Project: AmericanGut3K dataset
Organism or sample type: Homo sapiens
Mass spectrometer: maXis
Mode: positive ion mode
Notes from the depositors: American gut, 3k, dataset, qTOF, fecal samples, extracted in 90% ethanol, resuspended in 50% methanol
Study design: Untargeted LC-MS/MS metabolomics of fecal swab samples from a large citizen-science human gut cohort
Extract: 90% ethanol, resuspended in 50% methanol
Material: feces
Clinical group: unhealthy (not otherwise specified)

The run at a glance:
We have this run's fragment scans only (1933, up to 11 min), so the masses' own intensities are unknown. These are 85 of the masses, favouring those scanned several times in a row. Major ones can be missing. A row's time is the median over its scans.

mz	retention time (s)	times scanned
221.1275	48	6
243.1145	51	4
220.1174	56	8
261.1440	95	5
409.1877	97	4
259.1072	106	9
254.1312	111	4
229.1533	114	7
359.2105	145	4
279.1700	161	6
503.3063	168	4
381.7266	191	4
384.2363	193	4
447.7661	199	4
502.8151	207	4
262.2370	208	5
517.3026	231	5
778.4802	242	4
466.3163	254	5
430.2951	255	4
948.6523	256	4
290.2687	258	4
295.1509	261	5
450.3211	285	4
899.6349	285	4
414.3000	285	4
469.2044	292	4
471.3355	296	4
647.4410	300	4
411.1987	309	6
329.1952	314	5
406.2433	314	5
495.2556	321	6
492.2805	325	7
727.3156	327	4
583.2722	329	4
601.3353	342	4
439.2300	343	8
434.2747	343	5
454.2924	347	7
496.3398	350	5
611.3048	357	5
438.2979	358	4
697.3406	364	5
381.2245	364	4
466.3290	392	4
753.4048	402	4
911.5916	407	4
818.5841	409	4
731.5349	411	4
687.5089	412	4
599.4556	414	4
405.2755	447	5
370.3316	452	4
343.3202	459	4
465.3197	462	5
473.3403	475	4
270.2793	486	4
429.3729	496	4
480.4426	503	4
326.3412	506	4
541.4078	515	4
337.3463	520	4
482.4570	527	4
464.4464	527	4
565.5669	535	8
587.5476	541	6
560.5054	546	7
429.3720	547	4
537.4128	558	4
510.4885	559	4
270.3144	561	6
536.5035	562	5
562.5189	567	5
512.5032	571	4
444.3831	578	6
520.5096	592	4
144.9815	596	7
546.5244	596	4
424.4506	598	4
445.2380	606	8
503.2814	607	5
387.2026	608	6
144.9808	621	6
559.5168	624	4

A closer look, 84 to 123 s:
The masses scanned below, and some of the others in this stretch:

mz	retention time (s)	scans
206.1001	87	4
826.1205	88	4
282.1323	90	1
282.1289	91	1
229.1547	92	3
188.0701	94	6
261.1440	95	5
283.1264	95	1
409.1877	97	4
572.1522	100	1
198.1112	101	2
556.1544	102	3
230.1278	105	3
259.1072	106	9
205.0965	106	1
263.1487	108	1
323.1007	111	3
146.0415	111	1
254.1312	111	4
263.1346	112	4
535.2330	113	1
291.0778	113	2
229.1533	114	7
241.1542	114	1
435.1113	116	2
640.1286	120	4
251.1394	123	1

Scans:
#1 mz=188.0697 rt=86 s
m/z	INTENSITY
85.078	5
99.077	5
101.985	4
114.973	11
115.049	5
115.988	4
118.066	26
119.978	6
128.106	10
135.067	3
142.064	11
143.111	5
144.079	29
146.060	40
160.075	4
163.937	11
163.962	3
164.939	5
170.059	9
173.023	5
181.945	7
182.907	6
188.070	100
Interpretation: Composition C11H10NO2+; not identified further.

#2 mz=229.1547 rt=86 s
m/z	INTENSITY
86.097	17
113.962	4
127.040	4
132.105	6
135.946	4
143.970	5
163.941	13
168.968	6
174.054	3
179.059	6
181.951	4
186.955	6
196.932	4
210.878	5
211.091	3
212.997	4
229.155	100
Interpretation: Composition C11H21N2O3+; not identified further. A better scan would help confirm this.

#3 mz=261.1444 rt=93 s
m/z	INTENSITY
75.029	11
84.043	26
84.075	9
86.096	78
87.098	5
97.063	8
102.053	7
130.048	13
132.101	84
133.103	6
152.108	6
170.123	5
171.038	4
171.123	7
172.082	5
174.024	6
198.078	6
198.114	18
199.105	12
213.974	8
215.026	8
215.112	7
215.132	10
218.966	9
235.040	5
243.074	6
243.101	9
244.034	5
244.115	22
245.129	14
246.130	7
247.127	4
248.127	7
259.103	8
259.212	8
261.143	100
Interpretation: [M+H]+ of C11H20N2O5; a weak lead is gamma-Glutamylleucine, CC(C)CC(NC(=O)CCC(N)C(=O)O)C(=O)O or something close to it. Likely class: Carboxylic acids and derivatives.
Assigned peaks: 86.096 = C5H12N+; 132.101 = C6H14NO2+; 247.127 = C10H19N2O5+ loss of CH2; 261.143 = C11H21N2O5+ (precursor)
Candidates for C11H20N2O5 [M+H]+, with the chance of each: gamma-Glutamylleucine, CC(C)CC(NC(=O)CCC(N)C(=O)O)C(=O)O, p=42%; gamma-Glu-Ile, CCC(C)C(NC(=O)CCC(N)C(=O)O)C(=O)O, p=23%; 2-[[(4S)-4-amino-4-carboxybutanoyl]amino]hexanoic acid, CCCCC(NC(=O)CCC(N)C(=O)O)C(=O)O, p=8%; Glu-Leu, CC(C)CC(NC(=O)C(N)CCC(=O)O)C(=O)O, p=4%; not listed, p=23%

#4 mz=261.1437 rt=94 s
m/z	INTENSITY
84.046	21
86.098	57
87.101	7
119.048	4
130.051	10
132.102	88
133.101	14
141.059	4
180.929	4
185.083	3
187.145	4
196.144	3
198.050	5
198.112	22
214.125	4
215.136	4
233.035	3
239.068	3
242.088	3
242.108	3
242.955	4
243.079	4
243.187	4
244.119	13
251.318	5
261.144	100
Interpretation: [M+H]+ of C11H20N2O5; a weak lead is gamma-Glutamylleucine, CC(C)CC(NC(=O)CCC(N)C(=O)O)C(=O)O or something close to it. A better scan would help confirm this.
Assigned peaks: 119.048 = C8H7O+; 132.102 = C6H14NO2+; 133.101 = C10H13+; 198.112 = C10H16NO3+ loss of CH5NO2; 261.144 = C11H21N2O5+ (precursor)
Candidates for C11H20N2O5 [M+H]+, with the chance of each: gamma-Glutamylleucine, CC(C)CC(NC(=O)CCC(N)C(=O)O)C(=O)O, p=38%; gamma-Glu-Ile, CCC(C)C(NC(=O)CCC(N)C(=O)O)C(=O)O, p=19%; 2-[[(4S)-4-amino-4-carboxybutanoyl]amino]hexanoic acid, CCCCC(NC(=O)CCC(N)C(=O)O)C(=O)O, p=5%; not listed, p=38%

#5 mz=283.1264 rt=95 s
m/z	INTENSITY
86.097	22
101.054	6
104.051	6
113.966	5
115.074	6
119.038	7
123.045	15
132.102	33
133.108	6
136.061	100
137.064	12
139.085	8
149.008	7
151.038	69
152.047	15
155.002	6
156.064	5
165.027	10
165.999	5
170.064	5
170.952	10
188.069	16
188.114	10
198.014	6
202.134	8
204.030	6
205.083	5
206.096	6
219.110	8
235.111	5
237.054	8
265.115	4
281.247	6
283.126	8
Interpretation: Appears at about the same time as scan 3, and the two masses fit one molecule, C11H20N2O5, as [M+H]+ there and [M+Na]+ here. The ion is then C11H20N2NaO5+.
Assigned peaks: 86.097 = C5H12N+; 115.074 = C6H11O2+; 132.102 = C6H14NO2+; 151.038 = C8H7O3+; 156.064 = C7H10NO3+; 165.027 = C5H6N2NaO3+; 205.083 = C10H14NaO3+ loss of CH6N2O2; 219.110 = C10H16N2NaO2+ loss of CH2O2 + H2O; 265.115 = C11H18N2NaO4+ loss of H2O; 283.126 = C11H20N2NaO5+ (precursor)

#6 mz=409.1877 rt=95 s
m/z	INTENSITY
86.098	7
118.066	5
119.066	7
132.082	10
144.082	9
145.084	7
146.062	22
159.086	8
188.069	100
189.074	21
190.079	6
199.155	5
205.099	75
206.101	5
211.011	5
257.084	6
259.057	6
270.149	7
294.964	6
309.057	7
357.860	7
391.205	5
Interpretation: Ion formula probably C22H25N4O4+. A better scan would help confirm this.

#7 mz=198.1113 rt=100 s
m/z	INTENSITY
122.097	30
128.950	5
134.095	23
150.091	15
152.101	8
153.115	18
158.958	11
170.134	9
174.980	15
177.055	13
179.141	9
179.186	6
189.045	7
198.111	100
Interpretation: Precursor loses CH2O2 + H2O to 134.095. Small ions: 150.091 C9H12NO+.

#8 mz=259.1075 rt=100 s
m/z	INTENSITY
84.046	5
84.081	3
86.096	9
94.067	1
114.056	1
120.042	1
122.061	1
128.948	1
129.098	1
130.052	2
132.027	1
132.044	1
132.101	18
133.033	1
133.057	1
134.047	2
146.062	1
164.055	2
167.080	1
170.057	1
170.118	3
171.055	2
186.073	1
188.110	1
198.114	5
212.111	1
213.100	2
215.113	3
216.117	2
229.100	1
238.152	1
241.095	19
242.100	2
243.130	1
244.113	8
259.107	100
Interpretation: C14H15N2O3+; most likely C14H14N2O3 as [M+H]+. No structure assigned.

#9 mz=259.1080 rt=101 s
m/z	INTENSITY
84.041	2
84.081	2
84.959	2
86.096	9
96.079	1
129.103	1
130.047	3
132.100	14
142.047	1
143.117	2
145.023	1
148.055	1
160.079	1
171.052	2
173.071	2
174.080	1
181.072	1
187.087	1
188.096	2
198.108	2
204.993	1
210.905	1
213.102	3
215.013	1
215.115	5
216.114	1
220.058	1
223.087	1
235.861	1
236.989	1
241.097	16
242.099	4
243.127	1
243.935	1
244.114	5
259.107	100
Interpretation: Ion formula probably C14H15N2O3+.

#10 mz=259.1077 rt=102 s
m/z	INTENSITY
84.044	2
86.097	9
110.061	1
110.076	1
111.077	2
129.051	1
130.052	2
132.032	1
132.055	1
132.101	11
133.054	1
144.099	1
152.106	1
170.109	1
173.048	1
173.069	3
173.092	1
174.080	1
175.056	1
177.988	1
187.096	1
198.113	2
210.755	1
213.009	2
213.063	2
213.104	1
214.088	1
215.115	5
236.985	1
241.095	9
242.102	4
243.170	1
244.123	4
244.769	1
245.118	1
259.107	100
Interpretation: Ion formula probably C14H15N2O3+.

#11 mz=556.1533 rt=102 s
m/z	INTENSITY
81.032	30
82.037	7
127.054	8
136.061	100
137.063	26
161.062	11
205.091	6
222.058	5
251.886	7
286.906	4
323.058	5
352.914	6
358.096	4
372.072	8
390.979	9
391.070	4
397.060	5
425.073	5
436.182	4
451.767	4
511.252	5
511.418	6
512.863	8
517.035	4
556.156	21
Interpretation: Ion formula probably C20H27N7O10P+.
Assigned peaks: 81.032 = C3H3N3+•; 127.054 = C10H7+; 436.182 = C19H26N5O7+; 556.156 = C20H27N7O10P+ (precursor)
Candidates for C20H26N7O10P [M+H]+, with the chance of each: Cc1cn(C2CC(OP(=O)(O)OCC3OC(n4cnc5c(N)ncnc54)CC3O)C(CO)O2)c(=O)[nH]c1=O, p=29%; Cc1cn(C2CC(O)C(COP(=O)(O)OC3CC(n4cnc5cnc(N)nc54)OC3CO)O2)c(=O)[nH]c1=O, p=8%; Cc1cn(C2CC(O)C(COP(=O)(O)OC3CC(n4cnc5c(N)ncnc54)OC3CO)O2)c(=O)[nH]c1=O, p=7%; not listed, p=56%

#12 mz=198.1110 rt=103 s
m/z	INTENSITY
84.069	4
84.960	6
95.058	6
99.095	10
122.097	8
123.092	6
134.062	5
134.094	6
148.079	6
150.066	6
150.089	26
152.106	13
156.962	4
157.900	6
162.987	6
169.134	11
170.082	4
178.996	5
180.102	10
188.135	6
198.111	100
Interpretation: Precursor loses CH2O2 to 152.106, CH2O2 + H2O to 134.094. Small ions: 123.092 C7H11N2+, 122.097 C8H12N+.

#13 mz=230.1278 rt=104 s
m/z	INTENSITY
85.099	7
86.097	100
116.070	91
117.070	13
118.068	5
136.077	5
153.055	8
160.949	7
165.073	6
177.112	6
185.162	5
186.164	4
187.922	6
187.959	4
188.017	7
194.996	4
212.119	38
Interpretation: Small ions: 117.070 C9H9+, 86.097 C5H12N+. Possible markers: 86.097 (leucine or isoleucine immonium).

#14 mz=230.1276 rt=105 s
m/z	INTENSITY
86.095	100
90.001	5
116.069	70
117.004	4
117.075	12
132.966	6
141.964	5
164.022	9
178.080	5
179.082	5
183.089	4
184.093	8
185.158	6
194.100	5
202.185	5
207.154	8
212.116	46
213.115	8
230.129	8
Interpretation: Precursor loses H2O to 212.116.

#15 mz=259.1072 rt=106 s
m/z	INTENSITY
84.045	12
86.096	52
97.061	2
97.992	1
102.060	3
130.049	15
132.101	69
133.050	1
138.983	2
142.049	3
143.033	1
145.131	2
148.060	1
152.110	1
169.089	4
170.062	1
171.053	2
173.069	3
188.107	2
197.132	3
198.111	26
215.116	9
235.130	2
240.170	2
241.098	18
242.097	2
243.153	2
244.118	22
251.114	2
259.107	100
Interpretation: Ion formula probably C14H15N2O3+. A better scan would help confirm this.

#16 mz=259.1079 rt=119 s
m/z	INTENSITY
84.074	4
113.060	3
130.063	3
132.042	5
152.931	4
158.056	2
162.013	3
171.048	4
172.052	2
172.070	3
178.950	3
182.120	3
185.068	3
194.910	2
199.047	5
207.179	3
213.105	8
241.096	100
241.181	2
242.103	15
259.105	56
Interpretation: Ion formula probably C14H15N2O3+. A better scan would help confirm this.
Assigned peaks: 241.096 = C14H13N2O2+ loss of H2O; 242.103 = C14H14N2O2+•; 259.105 = C14H15N2O3+ (precursor)

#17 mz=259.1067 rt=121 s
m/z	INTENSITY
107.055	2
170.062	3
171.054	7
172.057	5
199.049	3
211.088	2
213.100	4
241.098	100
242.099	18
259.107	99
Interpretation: Formula candidates: C14H15N2O3+, score 0.86. If right, neutral C14H14N2O3, [M+H]+.

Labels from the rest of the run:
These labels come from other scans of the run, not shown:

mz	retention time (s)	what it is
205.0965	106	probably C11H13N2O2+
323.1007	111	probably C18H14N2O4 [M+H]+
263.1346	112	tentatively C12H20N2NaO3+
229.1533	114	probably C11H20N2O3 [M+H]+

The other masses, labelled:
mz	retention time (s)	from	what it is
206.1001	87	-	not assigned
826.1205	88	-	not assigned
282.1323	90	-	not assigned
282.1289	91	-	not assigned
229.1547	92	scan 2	probably C11H21N2O3+
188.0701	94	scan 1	probably C11H10NO2+
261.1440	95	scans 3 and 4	tentatively gamma-Glutamylleucine or an isomer, C11H20N2O5 [M+H]+
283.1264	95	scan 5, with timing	probably [M+Na]+ of the molecule that gives 261.1440 (tentatively gamma-Glutamylleucine or an isomer)
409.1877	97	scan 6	tentatively C22H25N4O4+
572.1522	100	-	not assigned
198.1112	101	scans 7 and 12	not assigned
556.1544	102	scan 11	tentatively C20H27N7O10P+
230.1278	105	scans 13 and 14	not assigned
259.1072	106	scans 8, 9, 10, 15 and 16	probably C14H14N2O3 [M+H]+
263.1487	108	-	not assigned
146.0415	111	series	probably a PEG-type polymer or detergent, in a series 44.026 Da apart in neutral mass
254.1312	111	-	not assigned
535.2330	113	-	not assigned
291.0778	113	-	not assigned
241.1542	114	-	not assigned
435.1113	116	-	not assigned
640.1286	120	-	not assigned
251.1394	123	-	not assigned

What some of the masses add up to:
- At 95 s, 2 masses probably come from one molecule, tentatively gamma-Glutamylleucine or an isomer (C11H20N2O5): 261.1440 [M+H]+ and 283.1264 [M+Na]+.